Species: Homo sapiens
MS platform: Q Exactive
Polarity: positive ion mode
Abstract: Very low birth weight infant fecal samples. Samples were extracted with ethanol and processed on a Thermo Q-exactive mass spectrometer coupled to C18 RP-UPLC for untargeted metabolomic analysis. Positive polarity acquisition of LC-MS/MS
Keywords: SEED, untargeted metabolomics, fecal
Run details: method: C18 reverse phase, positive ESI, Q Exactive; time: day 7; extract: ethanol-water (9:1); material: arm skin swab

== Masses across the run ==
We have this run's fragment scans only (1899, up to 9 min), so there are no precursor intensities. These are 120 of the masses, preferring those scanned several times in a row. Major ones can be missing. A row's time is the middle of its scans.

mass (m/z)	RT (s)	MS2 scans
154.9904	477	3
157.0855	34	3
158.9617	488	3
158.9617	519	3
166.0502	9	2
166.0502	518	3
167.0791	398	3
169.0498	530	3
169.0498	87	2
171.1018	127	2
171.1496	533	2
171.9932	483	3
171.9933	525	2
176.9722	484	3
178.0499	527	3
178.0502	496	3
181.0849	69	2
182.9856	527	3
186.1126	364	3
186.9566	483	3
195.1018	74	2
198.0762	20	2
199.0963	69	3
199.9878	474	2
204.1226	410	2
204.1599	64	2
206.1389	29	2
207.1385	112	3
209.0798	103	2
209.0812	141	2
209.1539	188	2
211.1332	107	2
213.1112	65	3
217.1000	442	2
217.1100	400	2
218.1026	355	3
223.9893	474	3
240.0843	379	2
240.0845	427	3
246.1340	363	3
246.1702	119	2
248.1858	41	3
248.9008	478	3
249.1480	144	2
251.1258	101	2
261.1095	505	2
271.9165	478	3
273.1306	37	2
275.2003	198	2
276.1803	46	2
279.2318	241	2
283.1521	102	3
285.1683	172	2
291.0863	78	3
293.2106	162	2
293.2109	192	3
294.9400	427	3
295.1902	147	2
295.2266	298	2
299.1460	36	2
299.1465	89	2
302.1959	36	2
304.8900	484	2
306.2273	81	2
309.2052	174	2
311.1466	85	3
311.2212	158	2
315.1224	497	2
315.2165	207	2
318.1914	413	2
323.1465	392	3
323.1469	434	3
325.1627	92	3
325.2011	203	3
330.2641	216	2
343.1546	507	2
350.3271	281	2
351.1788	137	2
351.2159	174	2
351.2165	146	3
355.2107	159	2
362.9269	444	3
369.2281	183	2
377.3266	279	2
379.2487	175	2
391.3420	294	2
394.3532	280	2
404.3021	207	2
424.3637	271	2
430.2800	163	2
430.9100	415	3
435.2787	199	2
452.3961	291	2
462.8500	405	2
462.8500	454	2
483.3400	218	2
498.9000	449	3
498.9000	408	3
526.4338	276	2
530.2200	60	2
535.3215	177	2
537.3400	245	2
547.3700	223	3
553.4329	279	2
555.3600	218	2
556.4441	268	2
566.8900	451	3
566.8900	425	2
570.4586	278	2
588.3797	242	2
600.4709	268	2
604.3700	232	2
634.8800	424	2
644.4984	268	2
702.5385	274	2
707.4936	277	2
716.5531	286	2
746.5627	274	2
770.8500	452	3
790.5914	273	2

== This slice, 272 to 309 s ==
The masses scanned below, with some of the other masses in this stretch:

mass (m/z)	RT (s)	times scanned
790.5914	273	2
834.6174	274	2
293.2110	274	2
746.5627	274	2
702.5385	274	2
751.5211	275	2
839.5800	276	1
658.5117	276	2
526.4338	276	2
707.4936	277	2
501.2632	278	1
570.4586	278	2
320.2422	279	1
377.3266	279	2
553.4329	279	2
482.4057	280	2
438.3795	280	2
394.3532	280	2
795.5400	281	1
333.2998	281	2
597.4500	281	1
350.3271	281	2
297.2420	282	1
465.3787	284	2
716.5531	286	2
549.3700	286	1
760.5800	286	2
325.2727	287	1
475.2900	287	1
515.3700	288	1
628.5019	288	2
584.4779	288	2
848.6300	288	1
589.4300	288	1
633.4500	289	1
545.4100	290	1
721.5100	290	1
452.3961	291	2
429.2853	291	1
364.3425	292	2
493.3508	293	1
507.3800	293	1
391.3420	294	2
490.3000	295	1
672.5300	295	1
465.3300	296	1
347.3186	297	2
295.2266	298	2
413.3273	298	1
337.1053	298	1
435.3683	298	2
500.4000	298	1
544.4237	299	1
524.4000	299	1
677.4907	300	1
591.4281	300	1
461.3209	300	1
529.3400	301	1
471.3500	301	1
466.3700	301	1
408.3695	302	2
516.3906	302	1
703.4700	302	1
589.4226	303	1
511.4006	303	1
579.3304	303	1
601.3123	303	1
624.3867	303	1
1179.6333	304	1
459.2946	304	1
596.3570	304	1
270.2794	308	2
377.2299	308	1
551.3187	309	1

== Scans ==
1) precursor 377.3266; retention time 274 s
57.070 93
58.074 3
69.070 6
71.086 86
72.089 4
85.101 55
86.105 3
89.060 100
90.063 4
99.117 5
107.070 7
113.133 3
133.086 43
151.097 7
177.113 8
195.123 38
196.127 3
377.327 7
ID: [M+H]+ of C21H44O5; a weak lead is 2-[2-[2-(2-tridecoxyethoxy)ethoxy]ethoxy]ethanol, CCCCCCCCCCCCCOCCOCCOCCOCCO or something close to it. (p = 0.58).
Peak assignments:
  377.327 = C21H45O5+ precursor
  195.123 = C8H19O5+ (C13H26 lost)
  151.097 = C6H15O4+
  107.070 = C4H11O3+
  99.117 = C7H15+
  85.101 = C6H13+
  71.086 = C5H11+
  69.070 = C5H9+
  57.070 = C4H9+

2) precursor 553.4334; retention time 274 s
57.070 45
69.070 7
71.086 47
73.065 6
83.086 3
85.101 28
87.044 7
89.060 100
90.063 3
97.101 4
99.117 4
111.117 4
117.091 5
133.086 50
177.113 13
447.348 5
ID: C29H61O9+; most likely C29H60O9 as [M+H]+. No structure assigned. (p = 0.98).
Structure candidates for C29H60O9 [M+H]+, most likely first:
  CCCCCCCCCCCCCOCCOCCOCCOCCOCCOCCOCCOCCO (27%)
  CCCCCCC(C)CCCCCOCCOCCOCCOCCOCCOCCOCCOCCO (in silico) (3%)
  not listed (70%)
Peak assignments:
  177.113 = C8H17O4+
  117.091 = C6H13O2+
  111.117 = C8H15+
  89.060 = C4H9O2+
  87.044 = C4H7O2+
  85.101 = C6H13+
  73.065 = C4H9O+
  71.086 = C5H11+
  69.070 = C5H9+
  57.070 = C4H9+

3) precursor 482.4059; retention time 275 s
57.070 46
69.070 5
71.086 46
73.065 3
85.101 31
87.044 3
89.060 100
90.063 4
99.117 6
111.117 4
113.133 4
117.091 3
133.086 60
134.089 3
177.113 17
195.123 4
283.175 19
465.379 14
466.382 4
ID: C25H56NO7+; most likely C25H52O7 as [M+NH4]+. No structure assigned. (p = 1.00).
Peak assignments:
  465.379 = C25H53O7+ (NH3 lost)
  283.175 = C12H27O7+ (C13H29N lost)
  99.117 = C7H15+
  85.101 = C6H13+
  71.086 = C5H11+
  69.070 = C5H9+
  57.070 = C4H9+

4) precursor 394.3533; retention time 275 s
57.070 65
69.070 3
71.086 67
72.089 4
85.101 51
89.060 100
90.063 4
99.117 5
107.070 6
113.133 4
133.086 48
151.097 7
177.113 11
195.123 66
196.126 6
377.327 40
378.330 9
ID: Appears at about the same time as scan 1, and the two masses fit one molecule, C21H44O5, as [M+H]+ there and [M+NH4]+ here. The ion is then C21H48NO5+.
Peak assignments:
  377.327 = C21H45O5+ (NH3 lost)
  195.123 = C8H19O5+ (C13H29N lost)
  151.097 = C6H15O4+
  107.070 = C4H11O3+
  99.117 = C7H15+
  85.101 = C6H13+
  71.086 = C5H11+
  57.070 = C4H9+

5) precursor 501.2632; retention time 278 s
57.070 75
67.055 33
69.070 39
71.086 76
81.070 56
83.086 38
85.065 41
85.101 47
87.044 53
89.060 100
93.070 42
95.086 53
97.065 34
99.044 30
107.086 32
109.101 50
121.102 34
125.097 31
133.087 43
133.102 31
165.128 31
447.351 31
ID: Small ions: 109.101 C8H13+, 107.086 C8H11+, 95.086 C7H11+, 93.070 C7H9+, 89.060 C4H9O2+, 87.044 C4H7O2+, 85.101 C6H13+, 83.086 C6H11+, 81.070 C6H9+, 71.086 C5H11+, 69.070 C5H9+, 67.055 C5H7+, 57.070 C4H9+. Commonly read as 89.060 (polyethylene glycol unit), though other structures fit. No formula scored well. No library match. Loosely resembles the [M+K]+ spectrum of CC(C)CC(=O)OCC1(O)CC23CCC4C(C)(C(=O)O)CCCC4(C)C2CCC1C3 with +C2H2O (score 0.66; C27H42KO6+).

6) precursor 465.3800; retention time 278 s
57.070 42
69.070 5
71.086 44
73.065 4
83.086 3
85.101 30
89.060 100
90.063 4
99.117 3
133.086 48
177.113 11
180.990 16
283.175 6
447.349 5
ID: Comes out with scan 3, and the two masses fit one molecule, C25H52O7, as [M+NH4]+ there and [M+H]+ here. The ion is then C25H53O7+.
Peak assignments:
  283.175 = C12H27O7+ (C13H26 lost)
  85.101 = C6H13+
  71.086 = C5H11+
  69.070 = C5H9+
  57.070 = C4H9+

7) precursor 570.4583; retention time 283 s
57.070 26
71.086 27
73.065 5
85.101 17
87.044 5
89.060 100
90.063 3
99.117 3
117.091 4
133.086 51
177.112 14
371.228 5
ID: Elutes with scan 2, and together they fit one molecule, C29H60O9, as [M+H]+ there and [M+NH4]+ here. [M+NH4]+ of C29H60O9; a weak lead is CCCCCCCCCCCCCOCCOCCOCCOCCOCCOCCOCCOCCO or something close to it. (p = 0.54).
Peak assignments:
  371.228 = C16H35O9+ (C13H29N lost)
  177.112 = C8H17O4+
  117.091 = C6H13O2+
  89.060 = C4H9O2+
  87.044 = C4H7O2+
  85.101 = C6H13+
  73.065 = C4H9O+
  71.086 = C5H11+
  57.070 = C4H9+

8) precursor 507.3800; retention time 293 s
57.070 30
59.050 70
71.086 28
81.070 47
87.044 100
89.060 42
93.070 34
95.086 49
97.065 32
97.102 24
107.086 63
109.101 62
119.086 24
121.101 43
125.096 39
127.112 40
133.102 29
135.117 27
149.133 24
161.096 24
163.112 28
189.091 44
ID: Small ions: 149.133 C11H17+, 135.117 C10H15+, 119.086 C9H11+, 109.101 C8H13+, 107.086 C8H11+, 97.102 C7H13+, 95.086 C7H11+, 93.070 C7H9+, 89.060 C4H9O2+, 87.044 C4H7O2+, 81.070 C6H9+, 71.086 C5H11+, 59.050 C3H7O+, 57.070 C4H9+. Commonly read as 89.060 (polyethylene glycol unit), though other structures fit. Ranked ion formulas (unconfirmed): C27H56O6P+ 0.23. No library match.

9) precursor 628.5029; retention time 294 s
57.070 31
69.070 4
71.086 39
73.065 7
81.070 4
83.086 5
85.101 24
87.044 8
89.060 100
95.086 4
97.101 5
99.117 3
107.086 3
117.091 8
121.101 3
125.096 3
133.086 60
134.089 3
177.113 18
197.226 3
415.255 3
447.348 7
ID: Level 3: related to the [M+NH4]+ ion of Polidocanol, CCCCCCCCCCCCOCCOCCOCCOCCOCCOCCOCCOCCOCCO, with +C2H4 (+28.0313 Da). 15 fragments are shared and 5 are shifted. That gives C32H66O10 ([M+NH4]+). Most simply C2H4 more (chain two carbons longer, or two methyls), position undetermined. Treat the relationship as a lead only.
Peak assignments:
  415.255 = C18H39O10+
  197.226 = C14H29+
  177.113 = C8H17O4+
  117.091 = C6H13O2+
  99.117 = C7H15+
  97.101 = C7H13+
  89.060 = C4H9O2+
  87.044 = C4H7O2+
  85.101 = C6H13+
  83.086 = C6H11+
  73.065 = C4H9O+
  71.086 = C5H11+
  69.070 = C5H9+
  57.070 = C4H9+

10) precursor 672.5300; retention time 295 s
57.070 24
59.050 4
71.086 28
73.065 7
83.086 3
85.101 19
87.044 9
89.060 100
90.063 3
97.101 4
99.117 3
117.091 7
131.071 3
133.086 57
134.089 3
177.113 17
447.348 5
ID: [M+NH4]+ of C34H70O11; a weak lead is CCCCCCCCCCCCCCOCCOCCOCCOCCOCCOCCOCCOCCOCCOCCO or something close to it. (p = 0.58).
Peak assignments:
  177.113 = C8H17O4+
  117.091 = C6H13O2+
  97.101 = C7H13+
  89.060 = C4H9O2+
  87.044 = C4H7O2+
  85.101 = C6H13+
  73.065 = C4H9O+
  71.086 = C5H11+
  57.070 = C4H9+

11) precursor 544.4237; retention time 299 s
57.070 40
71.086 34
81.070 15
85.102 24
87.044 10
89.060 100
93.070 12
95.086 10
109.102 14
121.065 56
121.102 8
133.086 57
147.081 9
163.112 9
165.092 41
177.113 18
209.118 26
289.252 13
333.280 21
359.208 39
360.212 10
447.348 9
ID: C30H58NO7+; most likely C30H54O7 as [M+NH4]+. No structure assigned. (p = 0.98).
Peak assignments:
  447.348 = C28H47O4+
  359.208 = C18H31O7+ (C12H27N lost)
  289.252 = C20H33O+
  209.118 = C12H17O3+
  165.092 = C10H13O2+
  163.112 = C11H15O+
  147.081 = C10H11O+
  121.065 = C8H9O+
  109.102 = C8H13+
  95.086 = C7H11+
  93.070 = C7H9+
  87.044 = C4H7O2+
  85.102 = C6H13+
  81.070 = C6H9+
  71.086 = C5H11+
  57.070 = C4H9+

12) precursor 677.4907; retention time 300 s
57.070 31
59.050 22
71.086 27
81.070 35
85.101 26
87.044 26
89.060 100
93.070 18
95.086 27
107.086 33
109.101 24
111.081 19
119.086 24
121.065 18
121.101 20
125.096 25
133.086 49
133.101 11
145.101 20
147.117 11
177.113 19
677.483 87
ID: Comes out with scan 10, and together they fit one molecule, C34H70O11, as [M+NH4]+ there and [M+Na]+ here. From this scan alone: Ion formula probably C36H69O11+. This ion alone may not settle the call. (p = 0.57).
Peak assignments:
  677.483 = C36H69O11+ precursor
  177.113 = C8H17O4+
  147.117 = C11H15+
  145.101 = C11H13+
  121.065 = C8H9O+
  119.086 = C9H11+
  111.081 = C7H11O+
  109.101 = C8H13+
  107.086 = C8H11+
  95.086 = C7H11+
  93.070 = C7H9+
  89.060 = C4H9O2+
  87.044 = C4H7O2+
  85.101 = C6H13+
  81.070 = C6H9+
  71.086 = C5H11+
  59.050 = C3H7O+
  57.070 = C4H9+

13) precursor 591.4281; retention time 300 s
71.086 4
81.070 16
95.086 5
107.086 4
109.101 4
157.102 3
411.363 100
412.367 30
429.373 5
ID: [M+H]+ of C35H58O7; a weak lead is CCC(CCC(C)C1CCC2C3C(=O)C=C4CC(OC5OC(CO)C(O)C(O)C5O)CCC4(C)C3CCC12C)C(C)C or something close to it. (p = 0.66).
Peak assignments:
  429.373 = C29H49O2+ (C6H10O5 lost)
  411.363 = C29H47O+ (C6H12O6 lost)
  95.086 = C7H11+
  81.070 = C6H9+

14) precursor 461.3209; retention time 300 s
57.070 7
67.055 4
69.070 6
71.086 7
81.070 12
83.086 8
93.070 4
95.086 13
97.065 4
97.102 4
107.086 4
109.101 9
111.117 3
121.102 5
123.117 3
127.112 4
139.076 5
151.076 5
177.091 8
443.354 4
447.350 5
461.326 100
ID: Small ions: 123.117 C9H15+, 111.117 C8H15+, 109.101 C8H13+, 107.086 C8H11+, 97.102 C7H13+, 93.070 C7H9+, 83.086 C6H11+, 81.070 C6H9+, 71.086 C5H11+, 69.070 C5H9+, 67.055 C5H7+, 57.070 C4H9+. Ranked ion formulas (unconfirmed): C23H45N2O7+ 0.11. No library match.

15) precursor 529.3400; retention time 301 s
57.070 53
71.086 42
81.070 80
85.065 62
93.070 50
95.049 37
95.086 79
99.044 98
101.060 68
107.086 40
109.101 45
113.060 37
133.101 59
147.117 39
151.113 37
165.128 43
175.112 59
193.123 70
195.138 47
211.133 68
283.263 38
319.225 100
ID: Small ions: 147.117 C11H15+, 109.101 C8H13+, 107.086 C8H11+, 95.086 C7H11+, 93.070 C7H9+, 81.070 C6H9+, 71.086 C5H11+, 57.070 C4H9+. Ranked ion formulas (unconfirmed): C28H49O9+ 0.14. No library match. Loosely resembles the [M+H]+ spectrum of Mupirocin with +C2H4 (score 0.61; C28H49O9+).

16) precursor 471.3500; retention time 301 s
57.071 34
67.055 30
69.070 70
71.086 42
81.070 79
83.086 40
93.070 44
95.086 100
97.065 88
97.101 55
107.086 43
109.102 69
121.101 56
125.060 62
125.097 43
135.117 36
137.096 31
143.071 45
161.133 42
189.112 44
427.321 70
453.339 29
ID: C30H47O4+; most likely C30H46O4 as [M+H]+. No structure assigned. (p = 0.77). Class: Prenol lipids. A better scan would help confirm this.
Peak assignments:
  453.339 = C30H45O3+ (H2O lost)
  427.321 = C28H43O3+ (C2H4O lost)
  189.112 = C9H17O4+
  161.133 = C12H17+
  143.071 = C7H11O3+
  137.096 = C9H13O+
  135.117 = C10H15+
  125.060 = C7H9O2+
  109.102 = C8H13+
  107.086 = C8H11+
  97.101 = C7H13+
  97.065 = C6H9O+
  95.086 = C7H11+
  93.070 = C7H9+
  83.086 = C6H11+
  81.070 = C6H9+
  71.086 = C5H11+
  69.070 = C5H9+
  67.055 = C5H7+
  57.071 = C4H9+

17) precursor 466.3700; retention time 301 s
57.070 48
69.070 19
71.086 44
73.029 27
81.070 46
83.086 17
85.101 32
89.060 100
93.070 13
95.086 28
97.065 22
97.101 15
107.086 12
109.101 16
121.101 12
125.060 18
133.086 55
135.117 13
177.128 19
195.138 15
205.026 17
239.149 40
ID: Ion formula probably C24H52NO7+. A better scan would help confirm this. (p = 0.65).
Structure candidates for C24H48O7 [M+NH4]+, most likely first:
  CCCCCCCCCCCCCC(=O)OCCOCCOCCOCCOCCO (22%)
  not listed (78%)
Peak assignments:
  239.149 = C10H23O6+
  195.138 = C12H19O2+
  177.128 = C12H17O+
  135.117 = C10H15+
  125.060 = C7H9O2+
  109.101 = C8H13+
  107.086 = C8H11+
  97.101 = C7H13+
  97.065 = C6H9O+
  95.086 = C7H11+
  93.070 = C7H9+
  85.101 = C6H13+
  83.086 = C6H11+
  81.070 = C6H9+
  73.029 = C3H5O2+
  71.086 = C5H11+
  69.070 = C5H9+
  57.070 = C4H9+

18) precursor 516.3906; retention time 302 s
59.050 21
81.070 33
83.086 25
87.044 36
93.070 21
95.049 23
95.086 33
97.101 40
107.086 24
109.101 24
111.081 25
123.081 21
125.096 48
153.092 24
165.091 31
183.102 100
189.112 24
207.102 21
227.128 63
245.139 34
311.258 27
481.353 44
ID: Ion formula probably C28H54NO7+.
Peak assignments:
  481.353 = C28H49O6+ (H2O + NH3 lost)
  311.258 = C19H35O3+
  245.139 = C12H21O5+
  227.128 = C12H19O4+
  207.102 = C12H15O3+
  189.112 = C9H17O4+
  183.102 = C10H15O3+
  165.091 = C10H13O2+
  153.092 = C9H13O2+
  111.081 = C7H11O+
  109.101 = C8H13+
  107.086 = C8H11+
  97.101 = C7H13+
  95.086 = C7H11+
  95.049 = C6H7O+
  93.070 = C7H9+
  87.044 = C4H7O2+
  83.086 = C6H11+
  81.070 = C6H9+
  59.050 = C3H7O+

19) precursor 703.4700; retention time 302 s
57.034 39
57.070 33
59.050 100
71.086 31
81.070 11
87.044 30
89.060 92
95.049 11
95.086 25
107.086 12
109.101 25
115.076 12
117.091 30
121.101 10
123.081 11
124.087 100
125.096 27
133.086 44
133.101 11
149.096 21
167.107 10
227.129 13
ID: Small ions: 107.086 C8H11+, 89.060 C4H9O2+, 87.044 C4H7O2+, 81.070 C6H9+, 71.086 C5H11+, 59.050 C3H7O+, 57.070 C4H9+, 57.034 C3H5O+. Commonly read as 89.060 (polyethylene glycol unit), though other structures fit. No formula scored well. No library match.

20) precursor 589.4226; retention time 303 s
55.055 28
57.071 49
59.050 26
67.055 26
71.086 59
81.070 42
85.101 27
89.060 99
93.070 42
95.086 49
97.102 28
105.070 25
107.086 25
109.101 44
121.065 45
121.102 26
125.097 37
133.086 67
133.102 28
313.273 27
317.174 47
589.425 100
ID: Ion formula probably C30H62NaO9+. This ion alone may not settle the call. (p = 0.68).
Peak assignments:
  589.425 = C30H62NaO9+ precursor
  313.273 = C19H37O3+
  121.065 = C8H9O+
  109.101 = C8H13+
  107.086 = C8H11+
  105.070 = C8H9+
  97.102 = C7H13+
  95.086 = C7H11+
  93.070 = C7H9+
  89.060 = C4H9O2+
  85.101 = C6H13+
  81.070 = C6H9+
  71.086 = C5H11+
  67.055 = C5H7+
  59.050 = C3H7O+
  57.071 = C4H9+
  55.055 = C4H7+

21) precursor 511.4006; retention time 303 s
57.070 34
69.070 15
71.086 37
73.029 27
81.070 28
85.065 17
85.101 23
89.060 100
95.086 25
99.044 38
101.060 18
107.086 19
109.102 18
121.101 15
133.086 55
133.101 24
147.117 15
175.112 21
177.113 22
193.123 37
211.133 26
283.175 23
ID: Ranked ion formulas (unconfirmed): C30H55O6+ 0.50. The first would be C30H54O6 as [M+H]+. Assuming C30H55O6+: assigned ions: 211.133 C12H19O3+, 193.123 C12H17O2+, 175.112 C12H15O+, 147.117 C11H15+, 109.102 C8H13+, 107.086 C8H11+, 101.060 C5H9O2+, 99.044 C5H7O2+, 95.086 C7H11+, 85.101 C6H13+, 85.065 C5H9O+, 81.070 C6H9+, 73.029 C3H5O2+, 71.086 C5H11+, 69.070 C5H9+, 57.070 C4H9+. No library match. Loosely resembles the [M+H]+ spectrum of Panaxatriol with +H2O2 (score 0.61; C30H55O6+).

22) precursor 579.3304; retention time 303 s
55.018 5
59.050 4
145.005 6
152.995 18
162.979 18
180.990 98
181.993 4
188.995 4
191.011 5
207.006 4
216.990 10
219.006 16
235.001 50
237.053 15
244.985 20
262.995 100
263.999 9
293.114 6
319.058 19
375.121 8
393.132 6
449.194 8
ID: C28H52O10P+; most likely C28H51O10P as [M+H]+. No structure assigned. A better scan would help confirm this. (p = 0.79).
Structure candidates for C28H51O10P [M+H]+, most likely first:
  CCCCOC(=O)CC(C(=O)OCCCC)P(=O)(OCCCC)C(CC(=O)OCCCC)C(=O)OCCCC (in silico) (13%)
  not listed (87%)
Peak assignments:
  449.194 = C20H34O9P+ (C8H18O lost)
  393.132 = C16H26O9P+ (C12H26O lost)
  293.114 = C12H22O6P+
  262.995 = C8H8O8P+
  244.985 = C8H6O7P+
  237.053 = C8H14O6P+
  235.001 = C7H8O7P+
  219.006 = C7H8O6P+
  216.990 = C7H6O6P+
  207.006 = C6H8O6P+
  191.011 = C6H8O5P+
  180.990 = C4H6O6P+
  162.979 = C4H4O5P+
  152.995 = C3H6O5P+
  145.005 = C5H6O3P+
  59.050 = C3H7O+
  55.018 = C3H3O+

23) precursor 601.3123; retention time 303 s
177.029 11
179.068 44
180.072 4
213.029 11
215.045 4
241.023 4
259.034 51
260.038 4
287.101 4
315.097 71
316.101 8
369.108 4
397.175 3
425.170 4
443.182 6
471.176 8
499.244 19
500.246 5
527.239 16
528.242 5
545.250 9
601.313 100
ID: Elutes with scan 22, and together they fit one molecule, C28H51O10P, as [M+H]+ there and [M+Na]+ here. The ion is then C28H51NaO10P+.
Peak assignments:
  601.313 = C28H51NaO10P+ precursor
  545.250 = C24H43NaO10P+ (C4H8 lost)
  527.239 = C24H41NaO9P+ (C4H10O lost)
  471.176 = C20H33NaO9P+ (C8H18O lost)
  443.182 = C19H33NaO8P+ (C9H18O2 lost)
  425.170 = C19H31NaO7P+ (C9H20O3 lost)
  397.175 = C18H31NaO6P+
  369.108 = C15H23NaO7P+
  259.034 = C8H13NaO6P+
  241.023 = C8H11NaO5P+
  215.045 = C7H13NaO4P+
  213.029 = C7H11NaO4P+
  179.068 = C8H12NaO3+
  177.029 = C4H11NaO4P+

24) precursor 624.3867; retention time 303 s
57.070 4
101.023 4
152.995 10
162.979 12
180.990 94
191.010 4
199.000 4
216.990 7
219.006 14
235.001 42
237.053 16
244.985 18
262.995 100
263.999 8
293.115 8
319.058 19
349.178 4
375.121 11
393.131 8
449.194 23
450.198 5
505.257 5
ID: Ion formula probably C30H59NO10P+. (p = 0.67).
Peak assignments:
  262.995 = C8H8O8P+
  244.985 = C8H6O7P+
  237.053 = C8H14O6P+
  235.001 = C7H8O7P+
  219.006 = C7H8O6P+
  216.990 = C7H6O6P+
  191.010 = C6H8O5P+
  180.990 = C4H6O6P+
  162.979 = C4H4O5P+
  152.995 = C3H6O5P+

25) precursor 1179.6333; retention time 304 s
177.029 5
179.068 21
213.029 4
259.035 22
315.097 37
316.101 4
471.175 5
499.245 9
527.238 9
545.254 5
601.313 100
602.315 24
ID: Appears at about the same time as scan 22, and the two masses fit one molecule, C28H51O10P, as [M+H]+ there and [2M+Na]+ here. That would make the ion C56H102NaO20P2+.

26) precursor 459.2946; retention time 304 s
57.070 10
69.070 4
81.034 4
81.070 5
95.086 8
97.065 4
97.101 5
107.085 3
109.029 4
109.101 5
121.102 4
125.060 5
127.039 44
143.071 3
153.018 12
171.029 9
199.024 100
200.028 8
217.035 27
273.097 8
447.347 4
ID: C24H43O8+; most likely C24H42O8 as [M+H]+. No structure assigned. A better scan would help confirm this. (p = 0.89).
Structure candidates for C24H42O8 [M+H]+, most likely first:
  tetrabutyl butane-1,2,3,4-tetracarboxylate, CCCCOC(=O)CC(C(=O)OCCCC)C(CC(=O)OCCCC)C(=O)OCCCC (30%)
  tetrakis(2-methylpropyl) butane-1,2,3,4-tetracarboxylate, CC(C)COC(=O)CC(C(=O)OCC(C)C)C(CC(=O)OCC(C)C)C(=O)OCC(C)C (10%)
  tetrabutan-2-yl butane-1,2,3,4-tetracarboxylate, CCC(C)OC(=O)CC(C(=O)OC(C)CC)C(CC(=O)OC(C)CC)C(=O)OC(C)CC (4%)
  tetratert-butyl butane-1,2,3,4-tetracarboxylate, CC(C)(C)OC(=O)CC(C(=O)OC(C)(C)C)C(CC(=O)OC(C)(C)C)C(=O)OC(C)(C)C (3%)
  not listed (53%)
Peak assignments:
  273.097 = C12H17O7+ (C12H26O lost)
  217.035 = C8H9O7+
  199.024 = C8H7O6+
  171.029 = C7H7O5+
  153.018 = C7H5O4+
  127.039 = C6H7O3+
  125.060 = C7H9O2+
  109.101 = C8H13+
  97.101 = C7H13+
  95.086 = C7H11+
  81.070 = C6H9+
  69.070 = C5H9+
  57.070 = C4H9+

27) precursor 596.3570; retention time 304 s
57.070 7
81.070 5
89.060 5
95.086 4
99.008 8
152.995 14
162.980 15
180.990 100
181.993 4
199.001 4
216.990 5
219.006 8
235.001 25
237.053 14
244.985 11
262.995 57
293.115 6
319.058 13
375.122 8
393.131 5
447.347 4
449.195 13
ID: Comes out with scan 22, and the two masses fit one molecule, C28H51O10P, as [M+H]+ there and [M+NH4]+ here. The ion is then C28H55NO10P+.
Structure candidates for C28H51O10P [M+NH4]+, most likely first:
  CCCCOC(=O)CC(C(=O)OCCCC)P(=O)(OCCCC)C(CC(=O)OCCCC)C(=O)OCCCC (in silico) (16%)
  not listed (84%)
Peak assignments:
  244.985 = C8H6O7P+
  237.053 = C8H14O6P+
  219.006 = C7H8O6P+
  216.990 = C7H6O6P+
  180.990 = C4H6O6P+
  162.980 = C4H4O5P+
  152.995 = C3H6O5P+
  99.008 = C4H3O3+
  89.060 = C4H9O2+
  81.070 = C6H9+
  57.070 = C4H9+

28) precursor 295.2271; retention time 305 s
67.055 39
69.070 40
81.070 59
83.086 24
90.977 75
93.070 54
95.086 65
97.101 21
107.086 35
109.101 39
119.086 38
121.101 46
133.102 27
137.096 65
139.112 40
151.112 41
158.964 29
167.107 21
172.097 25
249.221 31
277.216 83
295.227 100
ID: Composition C18H31O3+; not identified further. (p = 1.00).
Peak assignments:
  295.227 = C18H31O3+ precursor
  277.216 = C18H29O2+ (H2O lost)
  249.221 = C17H29O+ (CH2O2 lost)
  167.107 = C10H15O2+ (C8H16O lost)
  151.112 = C10H15O+ (C8H16O2 lost)
  139.112 = C9H15O+ (C9H16O2 lost)
  137.096 = C9H13O+ (C9H18O2 lost)
  119.086 = C9H11+ (C9H20O3 lost)
  109.101 = C8H13+ (C10H18O3 lost)
  107.086 = C8H11+ (C10H20O3 lost)
  97.101 = C7H13+ (C11H18O3 lost)
  95.086 = C7H11+
  93.070 = C7H9+
  83.086 = C6H11+
  81.070 = C6H9+
  69.070 = C5H9+
  67.055 = C5H7+

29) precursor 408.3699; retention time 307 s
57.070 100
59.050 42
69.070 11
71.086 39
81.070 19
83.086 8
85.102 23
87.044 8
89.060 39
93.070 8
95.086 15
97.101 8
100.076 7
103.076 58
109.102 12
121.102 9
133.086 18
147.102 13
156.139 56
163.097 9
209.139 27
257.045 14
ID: Composition C22H50NO5+; not identified further. (p = 0.97). Class: Organooxygen compounds.
Peak assignments:
  209.139 = C9H21O5+ (C13H29N lost)
  163.097 = C7H15O4+
  156.139 = C9H18NO+
  147.102 = C7H15O3+
  109.102 = C8H13+
  103.076 = C5H11O2+
  97.101 = C7H13+
  95.086 = C7H11+
  93.070 = C7H9+
  87.044 = C4H7O2+
  85.102 = C6H13+
  83.086 = C6H11+
  81.070 = C6H9+
  71.086 = C5H11+
  69.070 = C5H9+
  59.050 = C3H7O+
  57.070 = C4H9+

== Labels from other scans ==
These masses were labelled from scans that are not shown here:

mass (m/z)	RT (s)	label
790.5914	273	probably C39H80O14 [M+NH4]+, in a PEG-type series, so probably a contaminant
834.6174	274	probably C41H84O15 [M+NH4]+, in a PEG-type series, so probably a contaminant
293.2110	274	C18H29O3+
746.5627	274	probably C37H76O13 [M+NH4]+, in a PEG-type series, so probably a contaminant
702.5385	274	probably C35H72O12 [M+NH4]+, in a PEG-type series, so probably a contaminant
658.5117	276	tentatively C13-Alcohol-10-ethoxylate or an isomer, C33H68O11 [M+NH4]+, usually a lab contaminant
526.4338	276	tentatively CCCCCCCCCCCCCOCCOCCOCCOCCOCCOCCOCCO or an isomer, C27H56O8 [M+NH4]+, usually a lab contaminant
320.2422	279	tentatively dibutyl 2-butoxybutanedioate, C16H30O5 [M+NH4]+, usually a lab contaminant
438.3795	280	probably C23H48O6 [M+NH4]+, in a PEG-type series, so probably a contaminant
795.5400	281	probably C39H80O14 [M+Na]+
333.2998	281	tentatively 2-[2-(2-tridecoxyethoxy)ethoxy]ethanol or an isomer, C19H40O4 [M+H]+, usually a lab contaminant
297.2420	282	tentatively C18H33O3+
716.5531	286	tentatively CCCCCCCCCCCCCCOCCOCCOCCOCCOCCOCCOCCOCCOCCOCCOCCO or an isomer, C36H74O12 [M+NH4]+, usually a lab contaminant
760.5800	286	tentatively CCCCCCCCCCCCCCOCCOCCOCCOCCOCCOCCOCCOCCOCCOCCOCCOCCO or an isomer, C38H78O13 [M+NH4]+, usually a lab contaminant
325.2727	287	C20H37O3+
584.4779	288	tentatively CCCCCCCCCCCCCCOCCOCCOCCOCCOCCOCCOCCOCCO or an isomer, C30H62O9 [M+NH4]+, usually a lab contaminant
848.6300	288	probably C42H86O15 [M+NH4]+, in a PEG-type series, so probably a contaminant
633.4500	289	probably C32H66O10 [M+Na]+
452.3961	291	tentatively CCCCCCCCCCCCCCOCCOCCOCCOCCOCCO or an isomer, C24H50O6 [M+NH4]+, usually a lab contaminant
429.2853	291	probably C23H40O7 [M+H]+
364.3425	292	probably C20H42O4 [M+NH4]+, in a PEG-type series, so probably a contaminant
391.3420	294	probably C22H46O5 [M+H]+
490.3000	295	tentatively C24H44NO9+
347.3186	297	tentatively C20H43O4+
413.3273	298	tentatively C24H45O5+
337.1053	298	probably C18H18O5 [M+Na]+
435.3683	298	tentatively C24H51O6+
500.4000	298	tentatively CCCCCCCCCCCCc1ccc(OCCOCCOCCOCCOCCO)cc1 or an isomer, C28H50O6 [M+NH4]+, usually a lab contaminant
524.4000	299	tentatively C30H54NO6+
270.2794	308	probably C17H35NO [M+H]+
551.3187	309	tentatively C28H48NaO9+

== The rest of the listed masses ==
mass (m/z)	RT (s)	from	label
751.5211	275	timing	probably [M+Na]+ of the molecule that gives 746.5627 (C37H76O13), in a PEG-type series, so probably a contaminant
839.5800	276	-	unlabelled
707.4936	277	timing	probably [M+Na]+ of the molecule that gives 702.5385 (C35H72O12), in a PEG-type series, so probably a contaminant
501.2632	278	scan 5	unlabelled
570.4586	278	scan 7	tentatively CCCCCCCCCCCCCOCCOCCOCCOCCOCCOCCOCCOCCO or an isomer, C29H60O9 [M+NH4]+, usually a lab contaminant
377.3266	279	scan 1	tentatively 2-[2-[2-(2-tridecoxyethoxy)ethoxy]ethoxy]ethanol or an isomer, C21H44O5 [M+H]+, usually a lab contaminant
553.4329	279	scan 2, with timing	probably [M+H]+ of the molecule that gives 570.4586 (tentatively CCCCCCCCCCCCCOCCOCCOCCOCCOCCOCCOCCOCCO or an isomer), usually a lab contaminant
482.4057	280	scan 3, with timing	probably [M+NH4]+ of the molecule that gives 465.3787 (C25H52O7), in a PEG-type series, so probably a contaminant
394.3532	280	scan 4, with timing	probably [M+NH4]+ of the molecule that gives 377.3266 (C21H44O5), usually a lab contaminant
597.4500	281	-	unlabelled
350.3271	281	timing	probably [M+NH4]+ of the molecule that gives 333.2998 (tentatively 2-[2-(2-tridecoxyethoxy)ethoxy]ethanol or an isomer), usually a lab contaminant
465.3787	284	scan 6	probably C25H52O7 [M+H]+, in a PEG-type series, so probably a contaminant
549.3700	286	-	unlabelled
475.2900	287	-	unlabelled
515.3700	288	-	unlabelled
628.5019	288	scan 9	probably C32H66O10 [M+NH4]+, in a PEG-type series, so probably a contaminant
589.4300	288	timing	probably [M+Na]+ of the molecule that gives 584.4779 (tentatively CCCCCCCCCCCCCCOCCOCCOCCOCCOCCOCCOCCOCCO or an isomer), usually a lab contaminant
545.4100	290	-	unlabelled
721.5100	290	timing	probably [M+Na]+ of the molecule that gives 716.5531 (C36H74O12), usually a lab contaminant
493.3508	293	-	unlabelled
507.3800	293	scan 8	unlabelled
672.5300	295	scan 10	tentatively CCCCCCCCCCCCCCOCCOCCOCCOCCOCCOCCOCCOCCOCCOCCO or an isomer, C34H70O11 [M+NH4]+, usually a lab contaminant
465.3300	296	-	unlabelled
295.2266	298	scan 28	C18H31O3+
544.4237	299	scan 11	probably C30H54O7 [M+NH4]+
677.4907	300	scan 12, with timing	tentatively C36H69O11+, though it may just be [M+Na]+ of the molecule that gives 672.5300 (C34H70O11), usually a lab contaminant
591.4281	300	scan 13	tentatively CCC(CCC(C)C1CCC2C3C(=O)C=C4CC(OC5OC(CO)C(O)C(O)C5O)CCC4(C)C3CCC12C)C(C)C or an isomer, C35H58O7 [M+H]+
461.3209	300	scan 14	unlabelled
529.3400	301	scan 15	unlabelled
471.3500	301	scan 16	probably C30H46O4 [M+H]+
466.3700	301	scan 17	tentatively C24H52NO7+
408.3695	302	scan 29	C22H50NO5+, in a PEG-type series, so probably a contaminant
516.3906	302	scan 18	tentatively C28H54NO7+
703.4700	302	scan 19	unlabelled
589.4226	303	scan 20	tentatively C30H62NaO9+
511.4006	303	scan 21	unlabelled
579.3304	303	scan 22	probably C28H51O10P [M+H]+
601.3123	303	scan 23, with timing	probably [M+Na]+ of the molecule that gives 579.3304 (C28H51O10P)
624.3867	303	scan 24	tentatively C30H59NO10P+
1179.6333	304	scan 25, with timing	probably [2M+Na]+ of the molecule that gives 579.3304 (C28H51O10P)
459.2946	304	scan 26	probably C24H42O8 [M+H]+
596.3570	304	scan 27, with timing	probably [M+NH4]+ of the molecule that gives 579.3304 (C28H51O10P)
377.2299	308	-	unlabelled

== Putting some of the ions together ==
- At 274 s, 2 masses probably come from one molecule, C37H76O13, in a PEG-type series, so probably a contaminant: 746.5627 [M+NH4]+ and 751.5211 [M+Na]+.
- At 274 s, 2 masses probably come from one molecule, C35H72O12, in a PEG-type series, so probably a contaminant: 702.5385 [M+NH4]+ and 707.4936 [M+Na]+.
- At 278 s, 2 masses probably come from one molecule, tentatively CCCCCCCCCCCCCOCCOCCOCCOCCOCCOCCOCCOCCO or an isomer (C29H60O9), usually a lab contaminant: 570.4586 [M+NH4]+ and 553.4329 [M+H]+.
- At 279 s, 2 masses probably come from one molecule, tentatively 2-[2-[2-(2-tridecoxyethoxy)ethoxy]ethoxy]ethanol or an isomer (C21H44O5), usually a lab contaminant: 377.3266 [M+H]+ and 394.3532 [M+NH4]+.
- At 281 s, 2 masses probably come from one molecule, tentatively 2-[2-(2-tridecoxyethoxy)ethoxy]ethanol or an isomer (C19H40O4), usually a lab contaminant: 333.2998 [M+H]+ and 350.3271 [M+NH4]+.
- At 284 s, 2 masses probably come from one molecule, C25H52O7, in a PEG-type series, so probably a contaminant: 465.3787 [M+H]+ and 482.4057 [M+NH4]+.
- At 286 s, 2 masses probably come from one molecule, tentatively CCCCCCCCCCCCCCOCCOCCOCCOCCOCCOCCOCCOCCOCCOCCOCCO or an isomer (C36H74O12), usually a lab contaminant: 716.5531 [M+NH4]+ and 721.5100 [M+Na]+.
- At 288 s, 2 masses probably come from one molecule, tentatively CCCCCCCCCCCCCCOCCOCCOCCOCCOCCOCCOCCOCCO or an isomer (C30H62O9), usually a lab contaminant: 584.4779 [M+NH4]+ and 589.4300 [M+Na]+.
- At 303 s, 4 masses probably come from one molecule, C28H51O10P: 579.3304 [M+H]+, 601.3123 [M+Na]+, 596.3570 [M+NH4]+ and 1179.6333 [2M+Na]+.